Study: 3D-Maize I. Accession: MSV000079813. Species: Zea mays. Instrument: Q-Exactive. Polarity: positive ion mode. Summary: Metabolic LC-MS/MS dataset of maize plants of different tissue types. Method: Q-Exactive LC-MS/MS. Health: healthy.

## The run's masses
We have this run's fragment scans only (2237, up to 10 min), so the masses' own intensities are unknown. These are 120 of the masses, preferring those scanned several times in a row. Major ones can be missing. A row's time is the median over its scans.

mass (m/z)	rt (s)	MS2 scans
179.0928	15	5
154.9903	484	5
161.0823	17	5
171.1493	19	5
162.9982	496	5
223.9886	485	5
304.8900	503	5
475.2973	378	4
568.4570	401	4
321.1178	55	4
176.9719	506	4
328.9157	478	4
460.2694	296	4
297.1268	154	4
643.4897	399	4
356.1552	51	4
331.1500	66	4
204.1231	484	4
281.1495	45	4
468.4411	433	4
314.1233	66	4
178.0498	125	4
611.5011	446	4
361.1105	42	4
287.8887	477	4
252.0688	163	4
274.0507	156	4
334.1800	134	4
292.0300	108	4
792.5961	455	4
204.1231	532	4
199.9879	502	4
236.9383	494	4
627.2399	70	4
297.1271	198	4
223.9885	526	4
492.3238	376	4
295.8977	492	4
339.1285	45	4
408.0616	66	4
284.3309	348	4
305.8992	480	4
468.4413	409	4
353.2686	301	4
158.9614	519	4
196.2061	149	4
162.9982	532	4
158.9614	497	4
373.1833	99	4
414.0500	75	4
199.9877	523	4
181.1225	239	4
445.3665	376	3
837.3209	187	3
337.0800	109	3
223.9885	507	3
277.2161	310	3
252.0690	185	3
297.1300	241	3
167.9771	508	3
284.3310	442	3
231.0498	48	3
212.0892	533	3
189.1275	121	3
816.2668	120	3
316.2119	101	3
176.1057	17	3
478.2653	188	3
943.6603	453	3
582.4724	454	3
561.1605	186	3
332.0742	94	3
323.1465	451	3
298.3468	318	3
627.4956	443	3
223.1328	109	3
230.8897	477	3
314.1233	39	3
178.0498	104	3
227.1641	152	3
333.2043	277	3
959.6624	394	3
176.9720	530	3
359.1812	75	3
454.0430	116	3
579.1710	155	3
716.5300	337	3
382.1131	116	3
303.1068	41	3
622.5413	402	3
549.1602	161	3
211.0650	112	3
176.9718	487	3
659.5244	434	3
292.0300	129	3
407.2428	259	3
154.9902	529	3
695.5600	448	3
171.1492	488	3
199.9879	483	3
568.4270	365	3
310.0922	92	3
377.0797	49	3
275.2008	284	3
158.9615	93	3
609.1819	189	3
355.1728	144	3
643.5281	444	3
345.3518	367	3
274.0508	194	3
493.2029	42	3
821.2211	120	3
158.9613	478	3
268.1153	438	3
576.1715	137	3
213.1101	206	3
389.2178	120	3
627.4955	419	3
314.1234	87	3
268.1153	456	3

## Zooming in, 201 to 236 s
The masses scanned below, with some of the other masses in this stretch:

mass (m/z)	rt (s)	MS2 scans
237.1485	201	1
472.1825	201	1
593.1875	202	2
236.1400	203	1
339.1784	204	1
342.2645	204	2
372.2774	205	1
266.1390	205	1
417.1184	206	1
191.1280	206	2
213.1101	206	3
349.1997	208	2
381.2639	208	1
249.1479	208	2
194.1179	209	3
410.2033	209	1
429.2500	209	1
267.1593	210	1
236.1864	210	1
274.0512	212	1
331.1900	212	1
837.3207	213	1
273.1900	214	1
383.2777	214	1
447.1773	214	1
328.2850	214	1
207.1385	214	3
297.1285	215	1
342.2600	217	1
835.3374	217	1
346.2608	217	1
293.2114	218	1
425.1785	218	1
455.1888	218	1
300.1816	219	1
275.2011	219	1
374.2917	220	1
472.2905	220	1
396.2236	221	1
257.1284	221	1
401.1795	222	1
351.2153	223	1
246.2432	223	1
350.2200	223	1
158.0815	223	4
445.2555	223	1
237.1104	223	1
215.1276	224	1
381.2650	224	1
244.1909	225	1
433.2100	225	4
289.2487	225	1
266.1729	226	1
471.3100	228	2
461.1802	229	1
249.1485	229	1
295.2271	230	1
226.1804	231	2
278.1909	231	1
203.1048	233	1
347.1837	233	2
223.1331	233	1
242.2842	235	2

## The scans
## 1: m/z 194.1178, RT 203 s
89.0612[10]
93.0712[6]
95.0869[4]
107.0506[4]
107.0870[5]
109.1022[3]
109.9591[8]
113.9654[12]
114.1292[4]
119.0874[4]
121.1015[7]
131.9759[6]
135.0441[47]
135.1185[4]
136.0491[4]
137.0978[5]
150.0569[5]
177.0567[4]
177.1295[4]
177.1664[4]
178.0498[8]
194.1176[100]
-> Composition C11H16NO2+; not identified further. A better scan would help confirm this.

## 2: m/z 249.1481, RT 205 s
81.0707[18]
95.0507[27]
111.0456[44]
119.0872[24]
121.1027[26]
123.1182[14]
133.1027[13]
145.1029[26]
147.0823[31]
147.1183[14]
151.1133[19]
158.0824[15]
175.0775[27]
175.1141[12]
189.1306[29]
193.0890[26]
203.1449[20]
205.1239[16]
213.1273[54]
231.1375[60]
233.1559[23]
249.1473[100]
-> Mass differences fit H2O to 231.1375, 2 H2O to 213.1273. Low-mass fragments fit 81.0707 C6H9+. Formula: undetermined. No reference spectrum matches.

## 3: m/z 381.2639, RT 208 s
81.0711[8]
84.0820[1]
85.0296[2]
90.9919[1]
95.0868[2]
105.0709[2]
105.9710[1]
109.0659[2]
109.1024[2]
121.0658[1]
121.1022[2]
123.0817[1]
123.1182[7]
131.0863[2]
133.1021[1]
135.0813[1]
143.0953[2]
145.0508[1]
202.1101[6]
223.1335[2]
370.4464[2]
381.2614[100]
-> Low-mass fragments fit 135.0813 C9H11O+, 133.1021 C10H13+, 131.0863 C10H11+, 121.0658 C8H9O+, 109.0659 C7H9O+, 105.0709 C8H9+. Formula: undetermined. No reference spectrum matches.

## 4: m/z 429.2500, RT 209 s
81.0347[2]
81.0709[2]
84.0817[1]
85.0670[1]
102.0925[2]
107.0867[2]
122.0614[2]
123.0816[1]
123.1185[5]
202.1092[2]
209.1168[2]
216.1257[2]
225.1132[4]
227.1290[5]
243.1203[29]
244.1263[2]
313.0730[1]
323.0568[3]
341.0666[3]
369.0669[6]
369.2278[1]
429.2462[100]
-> Low-mass fragments fit 107.0867 C8H11+, 102.0925 C5H12NO+, 81.0709 C6H9+. Formula: undetermined. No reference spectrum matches.

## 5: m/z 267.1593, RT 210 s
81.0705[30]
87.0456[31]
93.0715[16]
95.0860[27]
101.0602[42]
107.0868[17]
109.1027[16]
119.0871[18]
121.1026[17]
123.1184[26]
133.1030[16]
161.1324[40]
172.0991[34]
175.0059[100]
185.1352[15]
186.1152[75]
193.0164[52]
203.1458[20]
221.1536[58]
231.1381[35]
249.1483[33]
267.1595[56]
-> Likely formula C15H22O4 ([M+H]+, ion C15H23O4+). Much of the strong signal is not assigned to this ion.

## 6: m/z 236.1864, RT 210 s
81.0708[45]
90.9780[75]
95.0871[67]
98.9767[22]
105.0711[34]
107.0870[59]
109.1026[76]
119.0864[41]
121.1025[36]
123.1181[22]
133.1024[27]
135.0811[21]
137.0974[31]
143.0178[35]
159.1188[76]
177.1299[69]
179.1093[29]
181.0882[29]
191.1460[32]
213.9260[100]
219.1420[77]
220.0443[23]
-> Formula: undetermined. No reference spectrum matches.

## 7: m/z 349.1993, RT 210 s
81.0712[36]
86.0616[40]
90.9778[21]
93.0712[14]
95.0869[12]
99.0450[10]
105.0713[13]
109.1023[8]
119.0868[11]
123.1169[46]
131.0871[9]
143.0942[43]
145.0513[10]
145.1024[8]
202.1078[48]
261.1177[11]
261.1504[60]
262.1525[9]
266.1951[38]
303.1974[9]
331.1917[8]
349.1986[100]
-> Best ion formula, uncertain: C18H30NaO5+. This spectrum alone may not be enough to confirm it.

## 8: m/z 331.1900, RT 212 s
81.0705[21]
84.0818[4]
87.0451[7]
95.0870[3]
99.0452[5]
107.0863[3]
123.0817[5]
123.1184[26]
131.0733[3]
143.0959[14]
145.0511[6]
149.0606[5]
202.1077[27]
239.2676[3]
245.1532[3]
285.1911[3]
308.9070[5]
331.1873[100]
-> Low-mass fragments fit 123.0817 C8H11O+, 107.0863 C8H11+, 99.0452 C5H7O2+, 87.0451 C4H7O2+, 84.0818 C5H10N+, 81.0705 C6H9+. Formula: undetermined. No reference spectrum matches.

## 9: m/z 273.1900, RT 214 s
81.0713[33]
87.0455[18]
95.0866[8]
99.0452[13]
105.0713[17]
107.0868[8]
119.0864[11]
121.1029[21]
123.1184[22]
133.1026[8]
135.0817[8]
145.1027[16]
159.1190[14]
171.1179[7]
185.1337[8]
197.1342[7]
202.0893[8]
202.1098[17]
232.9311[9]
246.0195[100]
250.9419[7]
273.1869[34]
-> Low-mass fragments fit 99.0452 C5H7O2+, 95.0866 C7H11+. Formula: undetermined. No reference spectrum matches.

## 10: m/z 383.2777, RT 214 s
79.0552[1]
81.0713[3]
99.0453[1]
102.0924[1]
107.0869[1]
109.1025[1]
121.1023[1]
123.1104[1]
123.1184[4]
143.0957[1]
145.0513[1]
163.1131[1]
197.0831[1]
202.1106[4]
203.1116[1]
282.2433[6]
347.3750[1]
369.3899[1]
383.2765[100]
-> Composition C20H40NaO5+; not identified further. This ion alone may not settle the call.

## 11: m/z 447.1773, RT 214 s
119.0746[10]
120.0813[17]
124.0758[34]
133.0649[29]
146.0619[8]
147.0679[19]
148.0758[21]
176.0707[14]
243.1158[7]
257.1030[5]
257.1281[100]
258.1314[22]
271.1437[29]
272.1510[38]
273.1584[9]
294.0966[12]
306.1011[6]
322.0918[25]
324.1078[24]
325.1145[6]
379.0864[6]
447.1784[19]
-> Likely metal adduct ion.

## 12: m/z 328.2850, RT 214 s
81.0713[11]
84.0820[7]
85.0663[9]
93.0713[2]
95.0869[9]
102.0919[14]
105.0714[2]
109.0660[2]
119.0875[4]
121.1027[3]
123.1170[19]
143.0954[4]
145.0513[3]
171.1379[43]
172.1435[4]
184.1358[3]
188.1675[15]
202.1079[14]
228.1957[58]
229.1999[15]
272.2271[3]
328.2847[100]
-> Formula candidates: C19H38NO3+, score 0.66. The first would be C19H37NO3 as [M+H]+. Under C19H38NO3+: peaks explained: 228.1957 C13H26NO2+, 171.1379 C10H19O2+, 109.0660 C7H9O+, 102.0919 C5H12NO+. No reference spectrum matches.

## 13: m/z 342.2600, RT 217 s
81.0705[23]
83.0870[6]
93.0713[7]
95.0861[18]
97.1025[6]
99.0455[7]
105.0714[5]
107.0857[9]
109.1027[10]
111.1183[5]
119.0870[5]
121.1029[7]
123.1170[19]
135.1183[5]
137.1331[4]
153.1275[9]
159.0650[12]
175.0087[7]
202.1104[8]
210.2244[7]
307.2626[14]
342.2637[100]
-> Low-mass fragments fit 137.1331 C10H17+, 107.0857 C8H11+, 95.0861 C7H11+, 81.0705 C6H9+. Formula: undetermined. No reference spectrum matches.

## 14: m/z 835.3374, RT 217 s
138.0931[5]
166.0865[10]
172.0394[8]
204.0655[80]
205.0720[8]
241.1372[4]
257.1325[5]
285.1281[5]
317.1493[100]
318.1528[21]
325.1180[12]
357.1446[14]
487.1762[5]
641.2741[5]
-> Best ion formula, uncertain: C42H51N4O14+.
Fragment ions:
- 357.1446 = C19H21N2O5+
- 325.1180 = C18H17N2O4+
- 317.1493 = C17H21N2O4+
- 285.1281 = C21H17O+
- 257.1325 = C20H17+
- 204.0655 = C11H10NO3+
- 172.0394 = C10H6NO2+
- 166.0865 = C9H12NO2+

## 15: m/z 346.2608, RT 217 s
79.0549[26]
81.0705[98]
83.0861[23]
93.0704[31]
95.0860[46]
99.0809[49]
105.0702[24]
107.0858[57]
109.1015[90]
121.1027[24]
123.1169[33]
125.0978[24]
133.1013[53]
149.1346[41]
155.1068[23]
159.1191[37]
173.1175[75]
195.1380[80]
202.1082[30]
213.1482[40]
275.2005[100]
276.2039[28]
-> Composition C18H36NO5+; not identified further. Class: Fatty Acyls.
Fragment ions:
- 275.2005 = C18H27O2+
- 213.1482 = C12H21O3+
- 202.1082 = C9H16NO4+
- 173.1175 = C9H17O3+
- 155.1068 = C9H15O2+
- 133.1013 = C10H13+
- 109.1015 = C8H13+
- 107.0858 = C8H11+
- 105.0702 = C8H9+
- 99.0809 = C6H11O+
- 95.0860 = C7H11+
- 93.0704 = C7H9+
- 83.0861 = C6H11+
- 81.0705 = C6H9+
- 79.0549 = C6H7+

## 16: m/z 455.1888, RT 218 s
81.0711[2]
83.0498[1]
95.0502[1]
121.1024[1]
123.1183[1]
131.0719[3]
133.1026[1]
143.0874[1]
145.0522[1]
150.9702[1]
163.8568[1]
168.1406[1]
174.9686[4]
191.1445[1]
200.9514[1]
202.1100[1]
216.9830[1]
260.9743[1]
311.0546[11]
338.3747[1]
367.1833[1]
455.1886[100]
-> Composition C20H32NaO10+; not identified further. This ion alone may not settle the call.

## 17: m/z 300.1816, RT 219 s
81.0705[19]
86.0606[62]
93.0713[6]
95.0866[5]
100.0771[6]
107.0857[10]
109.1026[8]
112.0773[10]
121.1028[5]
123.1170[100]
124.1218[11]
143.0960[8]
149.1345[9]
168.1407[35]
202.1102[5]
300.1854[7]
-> Mass differences fit C5H8O4 to 168.1407. Low-mass fragments fit 107.0857 C8H11+, 95.0866 C7H11+, 86.0606 C4H8NO+, 81.0705 C6H9+. Formula: undetermined. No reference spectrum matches.

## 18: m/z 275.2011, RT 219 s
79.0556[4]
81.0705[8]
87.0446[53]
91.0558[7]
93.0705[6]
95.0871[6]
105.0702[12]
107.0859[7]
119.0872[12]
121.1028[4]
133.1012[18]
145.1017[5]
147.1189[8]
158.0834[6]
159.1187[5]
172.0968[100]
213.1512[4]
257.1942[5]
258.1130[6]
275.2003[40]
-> Composition C18H27O2+; not identified further. This ion alone may not settle the call.

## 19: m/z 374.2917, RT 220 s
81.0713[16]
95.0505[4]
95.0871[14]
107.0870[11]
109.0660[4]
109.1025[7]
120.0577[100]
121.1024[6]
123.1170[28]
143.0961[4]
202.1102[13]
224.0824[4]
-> Formula candidates: C20H40NO5+, score 0.14. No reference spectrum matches.

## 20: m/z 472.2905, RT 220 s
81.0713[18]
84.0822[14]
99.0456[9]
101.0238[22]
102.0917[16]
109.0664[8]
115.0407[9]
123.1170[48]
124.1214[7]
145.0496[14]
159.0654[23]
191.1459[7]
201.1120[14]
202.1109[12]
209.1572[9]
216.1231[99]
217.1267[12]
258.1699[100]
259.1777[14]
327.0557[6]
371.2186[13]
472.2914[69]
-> Low-mass fragments fit 102.0917 C5H12NO+, 101.0238 C4H5O3+. Formula: undetermined. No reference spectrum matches.

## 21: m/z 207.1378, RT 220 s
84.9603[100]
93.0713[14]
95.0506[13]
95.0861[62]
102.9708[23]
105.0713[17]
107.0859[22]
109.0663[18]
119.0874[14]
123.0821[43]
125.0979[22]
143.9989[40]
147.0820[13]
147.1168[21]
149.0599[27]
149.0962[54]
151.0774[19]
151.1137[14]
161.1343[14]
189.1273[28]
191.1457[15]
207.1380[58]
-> Composition C13H19O2+; not identified further. A better scan would help confirm this.

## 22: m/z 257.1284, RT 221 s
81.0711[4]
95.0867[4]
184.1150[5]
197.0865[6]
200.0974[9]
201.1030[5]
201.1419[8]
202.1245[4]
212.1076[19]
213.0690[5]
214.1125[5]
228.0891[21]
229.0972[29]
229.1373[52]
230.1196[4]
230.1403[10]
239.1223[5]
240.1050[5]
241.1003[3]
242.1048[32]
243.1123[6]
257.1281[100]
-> Composition C15H17N2O2+; not identified further. A better scan would help confirm this.
Fragment ions:
- 257.1281 = C15H17N2O2+ (precursor)
- 243.1123 = C14H15N2O2+ (CH2 lost)
- 242.1048 = C14H14N2O2+•
- 229.0972 = C13H13N2O2+ (C2H4 lost)
- 228.0891 = C13H12N2O2+•
- 212.1076 = C14H14NO+ (CH3NO lost)
- 201.1030 = C12H13N2O+ (C3H4O lost)
- 95.0867 = C7H11+
- 81.0711 = C6H9+

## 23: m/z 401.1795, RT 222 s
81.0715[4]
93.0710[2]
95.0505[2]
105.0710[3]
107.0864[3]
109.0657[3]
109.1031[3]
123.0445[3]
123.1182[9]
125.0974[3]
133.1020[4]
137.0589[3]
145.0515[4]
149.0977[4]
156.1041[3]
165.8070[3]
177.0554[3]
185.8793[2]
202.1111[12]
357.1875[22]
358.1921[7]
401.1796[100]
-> Composition C17H30NaO9+; not identified further. A better scan would help confirm this.

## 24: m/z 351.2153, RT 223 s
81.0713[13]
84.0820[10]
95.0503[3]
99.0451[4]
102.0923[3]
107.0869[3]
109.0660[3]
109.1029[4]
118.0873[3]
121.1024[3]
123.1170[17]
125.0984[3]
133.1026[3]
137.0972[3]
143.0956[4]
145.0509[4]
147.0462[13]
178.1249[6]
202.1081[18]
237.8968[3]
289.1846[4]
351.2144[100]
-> Low-mass fragments fit 137.0972 C9H13O+, 118.0873 C5H12NO2+, 102.0923 C5H12NO+, 99.0451 C5H7O2+. Formula: undetermined. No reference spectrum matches.

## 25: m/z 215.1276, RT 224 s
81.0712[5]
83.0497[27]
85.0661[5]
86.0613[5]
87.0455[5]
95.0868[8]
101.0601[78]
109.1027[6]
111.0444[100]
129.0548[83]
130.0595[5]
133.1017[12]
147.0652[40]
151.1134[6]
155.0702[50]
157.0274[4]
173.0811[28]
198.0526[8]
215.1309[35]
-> Likely formula C11H18O4 ([M+H]+, ion C11H19O4+).
Fragment ions:
- 215.1309 = C11H19O4+ (precursor)
- 173.0811 = C8H13O4+ (C3H6 lost)
- 155.0702 = C8H11O3+ (C3H8O lost)
- 147.0652 = C6H11O4+ (C5H8 lost)
- 133.1017 = C10H13+
- 129.0548 = C6H9O3+ (C5H10O lost)
- 111.0444 = C6H7O2+
- 101.0601 = C5H9O2+
- 95.0868 = C7H11+
- 83.0497 = C5H7O+

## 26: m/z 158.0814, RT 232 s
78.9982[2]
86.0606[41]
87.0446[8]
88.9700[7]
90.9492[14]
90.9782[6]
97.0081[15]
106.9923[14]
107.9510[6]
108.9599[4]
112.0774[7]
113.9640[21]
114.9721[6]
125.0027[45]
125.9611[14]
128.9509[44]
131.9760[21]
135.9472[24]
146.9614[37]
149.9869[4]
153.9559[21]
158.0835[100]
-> Mass differences fit CH2O2 to 112.0774. Low-mass fragments fit 87.0446 C4H7O2+, 86.0606 C4H8NO+. Formula: undetermined. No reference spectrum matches.

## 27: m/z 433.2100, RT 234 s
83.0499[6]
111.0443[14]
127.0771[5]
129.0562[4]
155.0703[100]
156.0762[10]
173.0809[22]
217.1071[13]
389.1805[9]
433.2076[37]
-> Tentatively 1,4,7,14,17,20-hexaoxacyclohexacosane-8,13,21,26-tetrone, O=C1CCCCC(=O)OCCOCCOC(=O)CCCCC(=O)OCCOCCO1 (C20H32O10, [M+H]+). Class: Carboxylic acids and derivatives.
Fragment ions:
- 433.2076 = C20H33O10+ (precursor)
- 389.1805 = C18H29O9+ (C2H4O lost)
- 217.1071 = C10H17O5+
- 173.0809 = C8H13O4+
- 155.0703 = C8H11O3+
- 111.0443 = C6H7O2+
- 83.0499 = C5H7O+
Candidates for C20H32O10 [M+H]+, with the chance of each:
- 1,4,7,14,17,20-hexaoxacyclohexacosane-8,13,21,26-tetrone, O=C1CCCCC(=O)OCCOCCOC(=O)CCCCC(=O)OCCOCCO1 (66%)
- something else (34%)

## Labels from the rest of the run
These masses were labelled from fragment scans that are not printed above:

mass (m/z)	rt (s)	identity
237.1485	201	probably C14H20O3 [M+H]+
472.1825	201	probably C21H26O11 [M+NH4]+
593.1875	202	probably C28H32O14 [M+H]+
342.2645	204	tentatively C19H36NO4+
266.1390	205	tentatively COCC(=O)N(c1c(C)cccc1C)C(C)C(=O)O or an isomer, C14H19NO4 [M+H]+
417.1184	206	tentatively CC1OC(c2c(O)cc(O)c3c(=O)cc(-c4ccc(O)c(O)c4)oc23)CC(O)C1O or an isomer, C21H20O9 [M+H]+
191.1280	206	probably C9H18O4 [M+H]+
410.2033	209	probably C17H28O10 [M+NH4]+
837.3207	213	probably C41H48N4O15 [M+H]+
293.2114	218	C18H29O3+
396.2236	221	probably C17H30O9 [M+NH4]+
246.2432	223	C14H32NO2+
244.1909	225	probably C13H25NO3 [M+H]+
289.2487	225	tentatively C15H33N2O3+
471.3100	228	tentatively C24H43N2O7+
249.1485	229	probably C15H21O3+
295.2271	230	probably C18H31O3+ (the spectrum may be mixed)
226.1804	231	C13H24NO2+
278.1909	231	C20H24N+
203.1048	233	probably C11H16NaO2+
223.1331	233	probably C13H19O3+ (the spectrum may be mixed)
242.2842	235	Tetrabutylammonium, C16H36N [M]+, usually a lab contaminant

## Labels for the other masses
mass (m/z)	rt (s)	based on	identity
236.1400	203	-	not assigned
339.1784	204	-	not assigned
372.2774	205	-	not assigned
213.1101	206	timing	probably [M+Na]+ of the molecule that gives 191.1280 (C9H18O4)
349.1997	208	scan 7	tentatively C18H30NaO5+
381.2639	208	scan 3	not assigned
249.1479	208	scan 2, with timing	probably [M+H-H2O]+ of the molecule that gives 267.1593 (C15H22O4)
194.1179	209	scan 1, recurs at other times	probably C11H16NO2+ (perhaps background, or a peak's tail)
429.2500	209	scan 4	not assigned
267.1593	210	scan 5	probably C15H22O4 [M+H]+ (the spectrum may be mixed)
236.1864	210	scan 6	not assigned
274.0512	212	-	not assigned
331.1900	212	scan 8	not assigned
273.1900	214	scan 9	not assigned
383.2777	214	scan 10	probably C20H40NaO5+
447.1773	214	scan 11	probably a metal adduct ion
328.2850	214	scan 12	not assigned
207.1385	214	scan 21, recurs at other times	probably C13H19O2+ (perhaps background, or a peak's tail)
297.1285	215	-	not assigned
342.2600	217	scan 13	not assigned
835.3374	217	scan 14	tentatively C42H51N4O14+
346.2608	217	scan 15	C18H36NO5+
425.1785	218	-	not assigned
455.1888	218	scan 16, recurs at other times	probably C20H32NaO10+ (perhaps background, or a peak's tail)
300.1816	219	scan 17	not assigned
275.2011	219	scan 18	probably C18H27O2+
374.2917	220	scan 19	not assigned
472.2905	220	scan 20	not assigned
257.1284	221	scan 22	probably C15H17N2O2+
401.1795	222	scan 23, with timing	probably [M+Na]+ of the molecule that gives 396.2236 (C17H30O9)
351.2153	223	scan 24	not assigned
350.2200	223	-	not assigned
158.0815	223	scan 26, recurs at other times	not assigned (perhaps background, or a peak's tail)
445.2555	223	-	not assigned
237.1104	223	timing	probably [M+Na]+ of the molecule that gives 215.1276 (C11H18O4)
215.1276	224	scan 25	probably C11H18O4 [M+H]+
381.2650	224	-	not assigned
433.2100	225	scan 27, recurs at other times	tentatively 1,4,7,14,17,20-hexaoxacyclohexacosane-8,13,21,26-tetrone, C20H32O10 [M+H]+, usually a lab contaminant (perhaps background, or a peak's tail)
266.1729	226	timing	probably [M+Na]+ of the molecule that gives 244.1909 (C13H25NO3)
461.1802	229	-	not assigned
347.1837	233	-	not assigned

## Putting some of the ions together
- At 206 s, 2 masses probably come from one molecule, C9H18O4: 191.1280 [M+H]+ and 213.1101 [M+Na]+.
- At 210 s, 2 masses probably come from one molecule, C15H22O4: 267.1593 [M+H]+ and 249.1479 [M+H-H2O]+.
- At 221 s, 2 masses probably come from one molecule, C17H30O9: 396.2236 [M+NH4]+ and 401.1795 [M+Na]+.
- At 224 s, 2 masses probably come from one molecule, C11H18O4: 215.1276 [M+H]+ and 237.1104 [M+Na]+.
- At 225 s, 2 masses probably come from one molecule, C13H25NO3: 244.1909 [M+H]+ and 266.1729 [M+Na]+.